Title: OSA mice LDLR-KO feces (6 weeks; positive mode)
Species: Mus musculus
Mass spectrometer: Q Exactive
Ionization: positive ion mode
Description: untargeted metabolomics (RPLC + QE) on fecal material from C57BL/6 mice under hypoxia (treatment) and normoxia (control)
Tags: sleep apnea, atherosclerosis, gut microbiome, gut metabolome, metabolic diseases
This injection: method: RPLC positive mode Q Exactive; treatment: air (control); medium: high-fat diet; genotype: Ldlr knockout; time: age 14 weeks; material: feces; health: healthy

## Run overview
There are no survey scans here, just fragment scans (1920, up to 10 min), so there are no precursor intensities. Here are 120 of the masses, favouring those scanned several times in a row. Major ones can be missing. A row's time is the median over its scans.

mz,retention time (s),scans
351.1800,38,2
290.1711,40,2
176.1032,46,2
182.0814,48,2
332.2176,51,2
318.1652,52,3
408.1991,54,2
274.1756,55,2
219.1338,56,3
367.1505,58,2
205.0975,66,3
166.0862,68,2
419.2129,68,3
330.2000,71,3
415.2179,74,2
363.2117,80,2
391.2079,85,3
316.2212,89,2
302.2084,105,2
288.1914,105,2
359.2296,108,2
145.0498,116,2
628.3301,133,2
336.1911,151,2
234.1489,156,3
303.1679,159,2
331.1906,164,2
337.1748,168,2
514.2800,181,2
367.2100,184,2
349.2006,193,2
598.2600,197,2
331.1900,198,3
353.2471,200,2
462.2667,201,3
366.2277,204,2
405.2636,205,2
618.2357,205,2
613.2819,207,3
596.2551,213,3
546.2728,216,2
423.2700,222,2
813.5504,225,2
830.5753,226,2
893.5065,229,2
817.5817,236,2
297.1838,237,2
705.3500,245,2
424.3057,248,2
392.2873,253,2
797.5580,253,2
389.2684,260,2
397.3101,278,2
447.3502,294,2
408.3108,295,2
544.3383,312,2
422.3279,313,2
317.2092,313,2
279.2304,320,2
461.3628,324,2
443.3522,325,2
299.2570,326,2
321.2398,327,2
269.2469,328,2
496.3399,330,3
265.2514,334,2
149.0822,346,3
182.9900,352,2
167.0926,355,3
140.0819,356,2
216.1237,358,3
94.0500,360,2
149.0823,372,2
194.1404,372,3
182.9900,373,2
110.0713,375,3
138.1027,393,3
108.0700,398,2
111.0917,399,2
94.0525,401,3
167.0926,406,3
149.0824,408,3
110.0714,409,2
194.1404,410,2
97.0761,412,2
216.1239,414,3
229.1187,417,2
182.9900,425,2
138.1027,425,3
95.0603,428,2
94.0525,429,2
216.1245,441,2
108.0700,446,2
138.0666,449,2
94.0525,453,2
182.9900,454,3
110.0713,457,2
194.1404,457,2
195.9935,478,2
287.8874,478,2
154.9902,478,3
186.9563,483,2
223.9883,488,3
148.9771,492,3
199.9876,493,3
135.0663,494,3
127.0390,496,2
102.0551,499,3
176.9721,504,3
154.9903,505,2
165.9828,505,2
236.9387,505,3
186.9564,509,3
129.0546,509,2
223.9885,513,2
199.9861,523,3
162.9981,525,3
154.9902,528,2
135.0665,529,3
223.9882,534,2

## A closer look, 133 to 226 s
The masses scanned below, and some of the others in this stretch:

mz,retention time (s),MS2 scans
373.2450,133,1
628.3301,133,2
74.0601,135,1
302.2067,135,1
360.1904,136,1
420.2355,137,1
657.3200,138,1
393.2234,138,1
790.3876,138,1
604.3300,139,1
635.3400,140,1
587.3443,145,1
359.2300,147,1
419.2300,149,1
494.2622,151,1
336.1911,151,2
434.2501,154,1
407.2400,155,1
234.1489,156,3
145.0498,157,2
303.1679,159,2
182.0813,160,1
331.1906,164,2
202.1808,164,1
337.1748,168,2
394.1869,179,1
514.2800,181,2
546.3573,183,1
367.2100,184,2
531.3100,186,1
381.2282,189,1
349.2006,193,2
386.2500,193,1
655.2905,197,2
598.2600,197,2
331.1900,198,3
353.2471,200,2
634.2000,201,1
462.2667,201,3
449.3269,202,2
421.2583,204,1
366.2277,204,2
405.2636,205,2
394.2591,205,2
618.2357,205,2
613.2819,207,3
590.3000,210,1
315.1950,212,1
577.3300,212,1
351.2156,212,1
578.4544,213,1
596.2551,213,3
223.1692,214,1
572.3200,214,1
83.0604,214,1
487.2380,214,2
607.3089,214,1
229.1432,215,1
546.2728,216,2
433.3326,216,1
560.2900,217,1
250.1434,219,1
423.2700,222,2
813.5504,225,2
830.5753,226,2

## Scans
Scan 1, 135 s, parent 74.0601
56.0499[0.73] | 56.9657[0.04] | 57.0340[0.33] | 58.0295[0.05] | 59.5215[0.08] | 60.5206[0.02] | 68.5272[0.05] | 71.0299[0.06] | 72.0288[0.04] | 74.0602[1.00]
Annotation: Mass differences fit NH3 to 57.0340, H2O to 56.0499. C3H8NO+; most likely C3H7NO as [M+H]+. No structure assigned.
Chance of each structure for C3H7NO [M+H]+:
  Aminoacetone, CC(=O)CN, p=0.26
  Propanamide, CCC(N)=O, p=0.04
  3-Aminopropanal, NCCC=O, p=0.03
  other, p=0.67

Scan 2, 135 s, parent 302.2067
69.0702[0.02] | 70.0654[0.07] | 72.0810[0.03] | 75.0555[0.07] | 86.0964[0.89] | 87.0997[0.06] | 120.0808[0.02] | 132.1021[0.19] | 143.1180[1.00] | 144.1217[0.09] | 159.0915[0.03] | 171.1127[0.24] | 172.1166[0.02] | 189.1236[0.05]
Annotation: Assigned product ions: 171.1127 C8H15N2O2+, 143.1180 C7H15N2O+, 132.1021 C6H14NO2+, 86.0964 C5H12N+, 75.0555 C2H7N2O+, 70.0654 C4H8N+. C14H28N3O4+; most likely C14H27N3O4 as [M+H]+. No structure assigned.
Chance of each structure for C14H27N3O4 [M+H]+:
  Gly-Ile-Ile, CCC(C)C(NC(=O)C(NC(=O)CN)C(C)CC)C(=O)O, p=0.17
  Gly-Leu-Ile, CCC(C)C(NC(=O)C(CC(C)C)NC(=O)CN)C(=O)O, p=0.05
  Gly-Ile-Leu, CCC(C)C(NC(=O)CN)C(=O)NC(CC(C)C)C(=O)O, p=0.04
  other, p=0.74

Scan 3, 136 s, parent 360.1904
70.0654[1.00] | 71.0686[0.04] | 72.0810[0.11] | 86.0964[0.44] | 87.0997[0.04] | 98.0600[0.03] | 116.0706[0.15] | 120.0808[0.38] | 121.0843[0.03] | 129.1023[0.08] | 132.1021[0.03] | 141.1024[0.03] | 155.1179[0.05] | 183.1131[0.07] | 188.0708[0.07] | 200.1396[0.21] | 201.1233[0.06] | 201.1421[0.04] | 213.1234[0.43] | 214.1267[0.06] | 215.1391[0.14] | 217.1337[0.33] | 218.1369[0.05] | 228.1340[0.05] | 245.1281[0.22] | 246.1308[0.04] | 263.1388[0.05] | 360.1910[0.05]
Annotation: [M+H]+ of C19H25N3O4; a weak lead is Phe-Pro-Pro, NC(Cc1ccccc1)C(=O)N1CCCC1C(=O)N1CCCC1C(=O)O or something close to it. A better scan would help confirm this.

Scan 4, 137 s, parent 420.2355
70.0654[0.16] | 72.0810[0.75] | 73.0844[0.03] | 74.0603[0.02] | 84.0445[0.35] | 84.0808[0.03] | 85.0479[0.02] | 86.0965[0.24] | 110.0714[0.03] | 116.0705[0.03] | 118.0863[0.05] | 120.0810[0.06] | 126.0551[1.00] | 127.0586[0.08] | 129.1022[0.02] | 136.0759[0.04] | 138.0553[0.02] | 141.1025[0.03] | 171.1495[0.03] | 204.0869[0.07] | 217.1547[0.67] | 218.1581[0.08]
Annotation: Mass differences fit C8H13NO5 to 217.1547. Assigned product ions: 217.1547 C10H21N2O3+, 126.0551 C6H8NO2+, 72.0810 C4H10N+. Best ion formula, uncertain: C18H34N3O8+.

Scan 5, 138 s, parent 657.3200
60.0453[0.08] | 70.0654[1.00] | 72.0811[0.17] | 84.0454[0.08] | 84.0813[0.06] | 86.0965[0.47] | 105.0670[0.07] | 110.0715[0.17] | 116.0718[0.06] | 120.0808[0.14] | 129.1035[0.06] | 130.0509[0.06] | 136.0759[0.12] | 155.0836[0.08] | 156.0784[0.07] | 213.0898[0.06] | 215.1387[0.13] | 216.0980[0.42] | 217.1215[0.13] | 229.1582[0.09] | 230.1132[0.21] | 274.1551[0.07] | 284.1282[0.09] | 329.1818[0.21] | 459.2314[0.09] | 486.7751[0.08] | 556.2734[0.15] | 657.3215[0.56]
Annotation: C30H46N6NaO9+; most likely C30H46N6O9 as [M+Na]+. No structure assigned. Another ion of the same compound would help confirm this.

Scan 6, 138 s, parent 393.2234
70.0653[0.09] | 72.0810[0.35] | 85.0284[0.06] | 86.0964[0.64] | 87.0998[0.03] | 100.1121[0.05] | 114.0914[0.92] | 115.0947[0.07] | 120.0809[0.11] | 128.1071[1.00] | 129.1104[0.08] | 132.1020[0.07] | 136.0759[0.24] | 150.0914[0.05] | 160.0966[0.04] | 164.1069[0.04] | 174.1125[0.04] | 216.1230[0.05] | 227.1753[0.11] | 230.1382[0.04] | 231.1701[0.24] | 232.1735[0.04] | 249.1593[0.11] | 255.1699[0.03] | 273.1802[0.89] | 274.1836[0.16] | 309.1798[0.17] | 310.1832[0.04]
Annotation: Mass differences fit C6H10O5 to 231.1701. Assigned ions: 273.1802 C13H25N2O4+, 128.1071 C7H14NO+, 114.0914 C6H12NO+. C17H33N2O8+; most likely C17H32N2O8 as [M+H]+. No structure assigned. Likely class: Carboxylic acids and derivatives.

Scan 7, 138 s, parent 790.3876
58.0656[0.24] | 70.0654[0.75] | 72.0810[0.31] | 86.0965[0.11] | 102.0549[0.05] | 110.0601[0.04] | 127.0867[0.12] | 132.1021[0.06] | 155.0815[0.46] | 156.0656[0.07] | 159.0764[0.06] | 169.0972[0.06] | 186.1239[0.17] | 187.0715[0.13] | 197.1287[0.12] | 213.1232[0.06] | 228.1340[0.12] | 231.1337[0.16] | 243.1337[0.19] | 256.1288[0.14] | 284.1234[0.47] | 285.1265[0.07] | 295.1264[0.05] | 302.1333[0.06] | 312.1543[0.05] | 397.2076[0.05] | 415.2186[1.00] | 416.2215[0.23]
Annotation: Small ions: 159.0764 C6H11N2O3+, 86.0965 C5H12N+, 72.0810 C4H10N+, 70.0654 C4H8N+, 58.0656 C3H8N+. Often a marker: 70.0654 (proline immonium); isomers are possible.

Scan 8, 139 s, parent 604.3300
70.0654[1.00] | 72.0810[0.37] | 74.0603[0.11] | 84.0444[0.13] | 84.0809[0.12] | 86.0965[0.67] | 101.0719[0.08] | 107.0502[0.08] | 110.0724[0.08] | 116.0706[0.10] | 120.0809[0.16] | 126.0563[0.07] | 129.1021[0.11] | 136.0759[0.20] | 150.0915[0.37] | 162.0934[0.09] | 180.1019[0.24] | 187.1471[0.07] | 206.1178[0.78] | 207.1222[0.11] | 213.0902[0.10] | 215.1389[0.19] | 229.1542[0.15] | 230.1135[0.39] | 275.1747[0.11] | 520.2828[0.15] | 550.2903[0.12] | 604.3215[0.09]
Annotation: Small ions: 120.0809 C8H10N+, 86.0965 C5H12N+, 84.0444 C4H6NO+, 72.0810 C4H10N+, 70.0654 C4H8N+. Often a marker: 120.0809 (phenylalanine immonium), 86.0965 (leucine or isoleucine immonium), 70.0654 (proline immonium); isomers are possible.

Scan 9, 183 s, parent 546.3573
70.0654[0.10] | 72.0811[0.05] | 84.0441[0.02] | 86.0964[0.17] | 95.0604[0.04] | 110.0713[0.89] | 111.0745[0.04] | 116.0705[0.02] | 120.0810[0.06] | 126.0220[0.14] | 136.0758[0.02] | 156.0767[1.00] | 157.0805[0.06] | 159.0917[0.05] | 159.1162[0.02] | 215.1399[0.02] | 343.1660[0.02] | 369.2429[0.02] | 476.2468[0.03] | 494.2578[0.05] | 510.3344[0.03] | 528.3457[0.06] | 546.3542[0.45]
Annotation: Fragment formulas: 156.0767 C6H10N3O2+, 110.0713 C5H8N3+. Tentatively CC(CCC(=O)O)C1CCC2C3C(O)CC4CC(NC(Cc5cnc[nH]5)C(=O)O)CCC4(C)C3CC(O)C12C (C30H47N3O6, [M+H]+). Likely class: Carboxylic acids and derivatives.
Chance of each structure for C30H47N3O6 [M+H]+:
  CC(CCC(=O)O)C1CCC2C3C(O)CC4CC(NC(Cc5cnc[nH]5)C(=O)O)CCC4(C)C3CC(O)C12C, p=0.56
  other, p=0.44

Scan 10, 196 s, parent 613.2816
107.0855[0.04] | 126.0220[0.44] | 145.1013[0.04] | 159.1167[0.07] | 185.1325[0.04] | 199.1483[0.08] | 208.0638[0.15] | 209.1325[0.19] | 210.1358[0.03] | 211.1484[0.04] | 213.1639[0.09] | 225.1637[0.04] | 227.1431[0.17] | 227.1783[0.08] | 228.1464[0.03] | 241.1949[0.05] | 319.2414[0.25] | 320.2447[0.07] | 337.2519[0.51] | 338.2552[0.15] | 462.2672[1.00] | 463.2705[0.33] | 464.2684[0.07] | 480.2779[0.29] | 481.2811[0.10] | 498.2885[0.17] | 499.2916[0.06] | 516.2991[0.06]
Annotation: Peaks explained: 462.2672 C22H40NO9+, 126.0220 C2H8NO3S+. [M+NH4]+ of C26H45NO10S2; a weak lead is 3-Sulfocholyltaurine, CC(CCC(=O)NCCS(=O)(=O)O)C1CCC2C3C(O)CC4CC(OS(=O)(=O)O)CCC4(C)C3CC(O)C12C or something close to it. Likely class: Steroids and steroid derivatives.
Chance of each structure for C26H45NO10S2 [M+NH4]+:
  3-Sulfocholyltaurine, CC(CCC(=O)NCCS(=O)(=O)O)C1CCC2C3C(O)CC4CC(OS(=O)(=O)O)CCC4(C)C3CC(O)C12C, p=0.28
  CC(CCC(=O)NCCS(=O)(=O)O)C1CCC2C3C(OS(=O)(=O)O)CC4CC(O)CCC4(C)C3CC(O)C12C, p=0.14
  CC(CCC(=O)NCCS(=O)(=O)O)C1CCC2C3C(O)CC4CC(O)CCC4(C)C3CC(OS(=O)(=O)O)C12C (in silico), p=0.03
  other, p=0.55

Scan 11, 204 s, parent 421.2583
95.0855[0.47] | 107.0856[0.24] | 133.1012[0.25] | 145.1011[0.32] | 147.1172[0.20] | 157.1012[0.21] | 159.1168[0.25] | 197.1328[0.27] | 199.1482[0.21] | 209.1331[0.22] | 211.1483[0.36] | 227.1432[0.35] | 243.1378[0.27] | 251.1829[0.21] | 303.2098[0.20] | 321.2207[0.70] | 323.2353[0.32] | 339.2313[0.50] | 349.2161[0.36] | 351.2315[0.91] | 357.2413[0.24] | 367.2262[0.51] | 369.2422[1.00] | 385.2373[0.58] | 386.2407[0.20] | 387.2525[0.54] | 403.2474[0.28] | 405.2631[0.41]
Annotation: Mass differences fit H2O to 403.2474, 2 H2O to 385.2373, 3 H2O to 367.2262, CH2O2 + H2O to 357.2413. Peaks explained: 385.2373 C24H33O4+, 367.2262 C24H31O3+, 321.2207 C23H29O+. Composition C24H37O6+; not identified further. Likely class: Steroids and steroid derivatives.

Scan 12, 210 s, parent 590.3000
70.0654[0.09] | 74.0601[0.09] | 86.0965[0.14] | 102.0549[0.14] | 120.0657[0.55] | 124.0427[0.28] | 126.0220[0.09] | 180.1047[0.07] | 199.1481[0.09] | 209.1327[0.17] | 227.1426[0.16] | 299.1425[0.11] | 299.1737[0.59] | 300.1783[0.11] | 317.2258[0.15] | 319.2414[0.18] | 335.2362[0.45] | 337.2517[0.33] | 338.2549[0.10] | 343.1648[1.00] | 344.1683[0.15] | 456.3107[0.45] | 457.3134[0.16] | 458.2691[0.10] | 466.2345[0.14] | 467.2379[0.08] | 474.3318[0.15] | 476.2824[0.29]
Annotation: Fragment formulas: 124.0427 C3H10NO2S+, 120.0657 C4H10NO3+. C28H48NO10S+; most likely C28H47NO10S as [M+H]+. No structure assigned. Likely class: Steroids and steroid derivatives.
Chance of each structure for C28H47NO10S [M+H]+:
  CC(O)C(NC(=O)CCC(C)C1CCC2C3C(O)CC4CC(OS(=O)(=O)O)CCC4(C)C3CC(O)C12C)C(=O)O (in silico), p=0.06
  CC(CCC(=O)NC(C(=O)O)C(C)OS(=O)(=O)O)C1CCC2C3C(O)CC4CC(O)CCC4(C)C3CC(O)C12C (in silico), p=0.05
  other, p=0.89

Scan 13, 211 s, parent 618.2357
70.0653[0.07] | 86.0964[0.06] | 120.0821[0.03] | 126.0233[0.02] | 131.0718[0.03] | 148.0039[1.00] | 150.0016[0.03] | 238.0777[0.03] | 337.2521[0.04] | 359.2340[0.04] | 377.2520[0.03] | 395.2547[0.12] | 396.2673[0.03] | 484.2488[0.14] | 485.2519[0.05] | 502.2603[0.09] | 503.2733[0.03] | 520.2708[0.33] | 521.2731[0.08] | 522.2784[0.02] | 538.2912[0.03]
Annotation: This mass peaks at the same time as that of scan 10, and together they fit one molecule, C26H45NO10S2, as [M+NH4]+ there and [M+Na]+ here. Assigned ions: 520.2708 C26H43NNaO6S+, 86.0964 C5H12N+, 70.0653 C4H8N+. [M+Na]+ of C26H45NO10S2; a weak lead is 3-Sulfocholyltaurine, CC(CCC(=O)NCCS(=O)(=O)O)C1CCC2C3C(O)CC4CC(OS(=O)(=O)O)CCC4(C)C3CC(O)C12C or something close to it. Likely class: Steroids and steroid derivatives.
Chance of each structure for C26H45NO10S2 [M+Na]+:
  3-Sulfocholyltaurine, CC(CCC(=O)NCCS(=O)(=O)O)C1CCC2C3C(O)CC4CC(OS(=O)(=O)O)CCC4(C)C3CC(O)C12C, p=0.14
  CC(CCC(=O)NCCS(=O)(=O)O)C1CCC2C3C(OS(=O)(=O)O)CC4CC(O)CCC4(C)C3CC(O)C12C, p=0.09
  CC(CCC(=O)NCCS(=O)(=O)O)C1CCC2C3C(OS(=O)(=O)O)C(O)C4CC(O)CCC4(C)C3CCC12C, p=0.07
  other, p=0.70

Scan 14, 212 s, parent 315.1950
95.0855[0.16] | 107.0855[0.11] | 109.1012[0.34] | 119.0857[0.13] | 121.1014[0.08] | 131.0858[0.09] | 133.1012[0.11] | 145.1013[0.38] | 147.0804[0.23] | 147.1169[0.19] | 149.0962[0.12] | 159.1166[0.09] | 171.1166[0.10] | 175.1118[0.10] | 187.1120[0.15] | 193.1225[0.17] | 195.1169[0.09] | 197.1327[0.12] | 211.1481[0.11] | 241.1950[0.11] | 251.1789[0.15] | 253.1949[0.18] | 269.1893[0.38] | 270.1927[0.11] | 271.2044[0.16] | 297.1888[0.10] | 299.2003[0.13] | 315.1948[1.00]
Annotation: Mass differences fit CO2 to 271.2044, CH2O2 to 269.1893, CH2O2 + H2O to 251.1789, C2H2O3 to 241.1950. Small ions: 147.1169 C11H15+, 145.1013 C11H13+, 119.0857 C9H11+, 109.1012 C8H13+, 95.0855 C7H11+.

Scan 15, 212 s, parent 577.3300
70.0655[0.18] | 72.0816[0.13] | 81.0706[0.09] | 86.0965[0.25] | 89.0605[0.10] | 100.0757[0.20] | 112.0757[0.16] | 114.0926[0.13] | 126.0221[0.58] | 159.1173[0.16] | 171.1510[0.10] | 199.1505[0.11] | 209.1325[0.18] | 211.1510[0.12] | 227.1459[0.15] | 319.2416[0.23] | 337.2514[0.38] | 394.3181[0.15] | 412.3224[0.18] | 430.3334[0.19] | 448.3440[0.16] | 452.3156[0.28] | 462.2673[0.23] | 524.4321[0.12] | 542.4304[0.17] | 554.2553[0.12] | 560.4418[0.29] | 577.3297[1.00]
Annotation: Best ion formula, uncertain: C31H49N2O6S+. A better scan would help confirm this.

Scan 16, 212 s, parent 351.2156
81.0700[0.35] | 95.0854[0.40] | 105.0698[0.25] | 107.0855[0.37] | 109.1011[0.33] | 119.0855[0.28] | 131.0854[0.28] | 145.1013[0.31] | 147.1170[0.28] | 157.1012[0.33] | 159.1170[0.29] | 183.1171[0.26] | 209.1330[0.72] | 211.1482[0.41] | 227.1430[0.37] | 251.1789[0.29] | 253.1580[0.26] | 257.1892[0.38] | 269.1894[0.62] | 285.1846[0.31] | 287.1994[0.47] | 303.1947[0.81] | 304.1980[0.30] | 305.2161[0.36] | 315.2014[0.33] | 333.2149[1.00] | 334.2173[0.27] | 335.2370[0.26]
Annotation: Mass differences fit CH2O2 + H2O to 287.1994. Assigned ions: 303.1947 C19H27O3+, 269.1894 C19H25O+. C20H31O5+; most likely C20H30O5 as [M+H]+. No structure assigned.

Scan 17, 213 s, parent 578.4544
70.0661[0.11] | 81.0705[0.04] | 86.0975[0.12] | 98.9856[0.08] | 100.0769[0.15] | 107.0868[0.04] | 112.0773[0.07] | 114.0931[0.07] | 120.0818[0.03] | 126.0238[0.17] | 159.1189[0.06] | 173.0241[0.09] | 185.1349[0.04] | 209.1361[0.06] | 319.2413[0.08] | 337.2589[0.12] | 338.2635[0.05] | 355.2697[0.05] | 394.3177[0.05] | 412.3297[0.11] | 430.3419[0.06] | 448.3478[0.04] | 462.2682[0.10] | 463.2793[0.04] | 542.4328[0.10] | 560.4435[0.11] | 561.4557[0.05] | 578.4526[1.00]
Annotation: Mass differences fit H2O to 560.4435, 2 H2O to 542.4328. Assigned ions: 560.4435 C33H58N3O4+, 542.4328 C33H56N3O3+, 86.0975 C5H12N+, 70.0661 C4H8N+. Best ion formula, uncertain: C33H60N3O5+. Likely class: Steroids and steroid derivatives.

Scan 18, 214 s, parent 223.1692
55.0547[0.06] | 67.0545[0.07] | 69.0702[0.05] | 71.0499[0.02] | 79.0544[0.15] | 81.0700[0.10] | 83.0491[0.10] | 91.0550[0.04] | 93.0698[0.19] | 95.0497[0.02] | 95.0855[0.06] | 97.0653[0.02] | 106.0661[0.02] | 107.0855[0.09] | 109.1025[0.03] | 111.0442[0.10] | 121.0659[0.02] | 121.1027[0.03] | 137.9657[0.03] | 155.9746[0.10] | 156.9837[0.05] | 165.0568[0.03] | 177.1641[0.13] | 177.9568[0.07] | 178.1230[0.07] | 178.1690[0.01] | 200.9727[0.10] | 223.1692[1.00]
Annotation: Mass differences fit CH2O2 to 177.1641. C14H23O2+; most likely C14H22O2 as [M+H]+. No structure assigned.

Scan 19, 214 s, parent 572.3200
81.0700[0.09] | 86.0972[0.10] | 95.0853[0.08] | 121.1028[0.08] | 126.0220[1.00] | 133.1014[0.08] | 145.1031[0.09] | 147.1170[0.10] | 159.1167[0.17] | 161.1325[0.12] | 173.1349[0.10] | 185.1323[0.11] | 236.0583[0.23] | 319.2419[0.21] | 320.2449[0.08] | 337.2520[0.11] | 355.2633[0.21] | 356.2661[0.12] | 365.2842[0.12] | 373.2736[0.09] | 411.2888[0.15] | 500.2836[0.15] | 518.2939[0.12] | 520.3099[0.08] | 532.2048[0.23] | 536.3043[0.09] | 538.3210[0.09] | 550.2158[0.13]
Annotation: Small ions: 161.1325 C12H17+, 159.1167 C12H15+, 147.1170 C11H15+, 86.0972 C5H12N+, 81.0700 C6H9+.

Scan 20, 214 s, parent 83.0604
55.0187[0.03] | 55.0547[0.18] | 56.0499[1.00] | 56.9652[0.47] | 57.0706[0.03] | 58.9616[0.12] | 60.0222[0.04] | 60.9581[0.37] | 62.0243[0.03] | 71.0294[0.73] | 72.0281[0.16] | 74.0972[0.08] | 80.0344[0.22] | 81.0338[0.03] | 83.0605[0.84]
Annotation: Mass differences fit HCN to 56.0499. Composition C4H7N2+; not identified further. A better scan would help confirm this.

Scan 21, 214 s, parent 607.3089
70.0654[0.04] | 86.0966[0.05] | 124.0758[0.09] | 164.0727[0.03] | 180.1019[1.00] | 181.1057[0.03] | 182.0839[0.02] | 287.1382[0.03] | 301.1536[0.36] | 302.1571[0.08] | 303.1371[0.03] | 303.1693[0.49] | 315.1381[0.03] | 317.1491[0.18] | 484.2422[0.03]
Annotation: Peaks explained: 317.1491 C17H21N2O4+, 303.1693 C17H23N2O3+, 301.1536 C17H21N2O3+, 180.1019 C10H14NO2+. C33H43N4O7+; most likely C33H42N4O7 as [M+H]+. No structure assigned. Likely class: Tetrapyrroles and derivatives.

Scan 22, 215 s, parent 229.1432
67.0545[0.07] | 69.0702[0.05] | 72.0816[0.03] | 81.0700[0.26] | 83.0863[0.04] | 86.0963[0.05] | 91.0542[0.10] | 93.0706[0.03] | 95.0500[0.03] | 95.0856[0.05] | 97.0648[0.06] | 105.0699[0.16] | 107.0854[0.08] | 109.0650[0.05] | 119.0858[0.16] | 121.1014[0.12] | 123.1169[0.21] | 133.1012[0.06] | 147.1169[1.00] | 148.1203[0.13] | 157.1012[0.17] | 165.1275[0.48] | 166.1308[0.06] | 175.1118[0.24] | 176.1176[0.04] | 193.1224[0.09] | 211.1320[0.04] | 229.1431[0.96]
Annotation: Mass differences fit 3 H2O to 175.1118, CH2O2 + H2O to 165.1275. Fragment formulas: 165.1275 C11H17O+, 147.1169 C11H15+. Probably FA 12:2;O2, C12H20O4, as [M+H]+.

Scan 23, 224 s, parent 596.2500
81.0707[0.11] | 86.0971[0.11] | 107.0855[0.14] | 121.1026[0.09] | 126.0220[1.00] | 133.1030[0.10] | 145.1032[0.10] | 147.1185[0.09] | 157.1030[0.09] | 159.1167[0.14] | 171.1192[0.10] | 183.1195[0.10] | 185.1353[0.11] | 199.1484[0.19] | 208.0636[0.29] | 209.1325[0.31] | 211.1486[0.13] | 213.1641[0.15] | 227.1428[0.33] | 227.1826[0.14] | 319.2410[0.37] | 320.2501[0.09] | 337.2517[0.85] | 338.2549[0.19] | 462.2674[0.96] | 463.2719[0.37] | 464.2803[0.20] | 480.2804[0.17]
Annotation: Assigned ions: 462.2674 C22H40NO9+, 126.0220 C2H8NO3S+. [M+H]+ of C26H45NO10S2; a weak lead is 3-Sulfocholyltaurine, CC(CCC(=O)NCCS(=O)(=O)O)C1CCC2C3C(O)CC4CC(OS(=O)(=O)O)CCC4(C)C3CC(O)C12C or something close to it. Likely class: Steroids and steroid derivatives.
Chance of each structure for C26H45NO10S2 [M+H]+:
  3-Sulfocholyltaurine, CC(CCC(=O)NCCS(=O)(=O)O)C1CCC2C3C(O)CC4CC(OS(=O)(=O)O)CCC4(C)C3CC(O)C12C, p=0.17
  CC(CCC(=O)NCCS(=O)(=O)O)C1CCC2C3C(OS(=O)(=O)O)CC4CC(O)CCC4(C)C3CC(O)C12C, p=0.09
  CC(CCC(=O)NCCS(=O)(=O)O)C1CCC2C3C(OS(=O)(=O)O)C(O)C4CC(O)CCC4(C)C3CCC12C, p=0.05
  other, p=0.69

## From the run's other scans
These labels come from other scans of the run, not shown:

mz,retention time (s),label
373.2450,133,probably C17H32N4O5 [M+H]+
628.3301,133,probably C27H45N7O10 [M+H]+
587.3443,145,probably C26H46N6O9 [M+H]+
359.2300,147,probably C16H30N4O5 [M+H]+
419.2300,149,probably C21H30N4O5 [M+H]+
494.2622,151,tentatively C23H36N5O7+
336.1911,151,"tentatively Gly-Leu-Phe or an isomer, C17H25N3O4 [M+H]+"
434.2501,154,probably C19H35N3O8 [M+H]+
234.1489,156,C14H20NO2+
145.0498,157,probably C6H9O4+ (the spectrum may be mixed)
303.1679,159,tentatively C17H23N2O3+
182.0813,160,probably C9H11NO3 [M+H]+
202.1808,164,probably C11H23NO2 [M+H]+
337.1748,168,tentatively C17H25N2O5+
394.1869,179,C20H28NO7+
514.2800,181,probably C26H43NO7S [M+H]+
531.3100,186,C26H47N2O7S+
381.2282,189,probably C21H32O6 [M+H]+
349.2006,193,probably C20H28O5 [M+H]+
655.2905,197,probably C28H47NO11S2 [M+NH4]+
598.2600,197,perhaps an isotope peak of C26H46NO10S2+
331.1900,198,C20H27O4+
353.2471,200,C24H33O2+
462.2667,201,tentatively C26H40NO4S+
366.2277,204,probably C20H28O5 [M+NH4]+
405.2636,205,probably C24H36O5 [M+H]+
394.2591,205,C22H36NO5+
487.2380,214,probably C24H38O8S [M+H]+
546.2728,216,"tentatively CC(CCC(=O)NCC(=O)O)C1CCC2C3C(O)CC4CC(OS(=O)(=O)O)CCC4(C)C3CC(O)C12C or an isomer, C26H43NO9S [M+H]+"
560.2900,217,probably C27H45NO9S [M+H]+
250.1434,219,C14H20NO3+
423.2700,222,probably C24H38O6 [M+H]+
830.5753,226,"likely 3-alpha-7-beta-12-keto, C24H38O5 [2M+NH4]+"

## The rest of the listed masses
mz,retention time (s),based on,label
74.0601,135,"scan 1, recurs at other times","probably C3H7NO [M+H]+ (perhaps background, or a peak's tail)"
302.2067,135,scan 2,probably C14H27N3O4 [M+H]+
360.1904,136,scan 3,"tentatively Phe-Pro-Pro or an isomer, C19H25N3O4 [M+H]+"
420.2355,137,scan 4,tentatively C18H34N3O8+
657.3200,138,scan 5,probably C30H46N6O9 [M+Na]+
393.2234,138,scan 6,probably C17H32N2O8 [M+H]+
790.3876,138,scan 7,not assigned
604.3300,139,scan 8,not assigned
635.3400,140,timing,probably [M+H]+ of the molecule that gives 657.3200 (C30H46N6O9)
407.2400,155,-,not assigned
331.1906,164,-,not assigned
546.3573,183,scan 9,"tentatively CC(CCC(=O)O)C1CCC2C3C(O)CC4CC(NC(Cc5cnc[nH]5)C(=O)O)CCC4(C)C3CC(O)C12C, C30H47N3O6 [M+H]+"
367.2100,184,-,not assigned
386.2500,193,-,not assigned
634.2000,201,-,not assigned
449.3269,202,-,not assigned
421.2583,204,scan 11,C24H37O6+
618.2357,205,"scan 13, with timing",probably [M+Na]+ of the molecule that gives 613.2819 (tentatively 3-Sulfocholyltaurine or an isomer)
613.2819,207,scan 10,"tentatively 3-Sulfocholyltaurine or an isomer, C26H45NO10S2 [M+NH4]+"
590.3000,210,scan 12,probably C28H47NO10S [M+H]+
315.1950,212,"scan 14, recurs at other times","not assigned (perhaps background, or a peak's tail)"
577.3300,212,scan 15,tentatively C31H49N2O6S+
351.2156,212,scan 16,probably C20H30O5 [M+H]+
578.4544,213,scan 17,tentatively C33H60N3O5+
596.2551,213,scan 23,"tentatively 3-Sulfocholyltaurine or an isomer, C26H45NO10S2 [M+H]+"
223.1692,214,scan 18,probably C14H22O2 [M+H]+
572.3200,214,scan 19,not assigned
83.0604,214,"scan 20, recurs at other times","probably C4H7N2+ (perhaps background, or a peak's tail)"
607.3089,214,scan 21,probably C33H42N4O7 [M+H]+
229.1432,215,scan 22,"likely FA 12:2;O2, C12H20O4 [M+H]+"
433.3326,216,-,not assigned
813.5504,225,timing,probably [2M+H]+ of the molecule that gives 830.5753 (likely 3-alpha-7-beta-12-keto)

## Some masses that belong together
- At 138 s, 2 masses probably come from one molecule, C30H46N6O9: 657.3200 [M+Na]+ and 635.3400 [M+H]+.
- At 207 s, 2 masses probably come from one molecule, tentatively 3-Sulfocholyltaurine or an isomer (C26H45NO10S2): 613.2819 [M+NH4]+ and 618.2357 [M+Na]+.
- At 226 s, 2 masses probably come from one molecule, likely 3-alpha-7-beta-12-keto (C24H38O5): 830.5753 [2M+NH4]+ and 813.5504 [2M+H]+.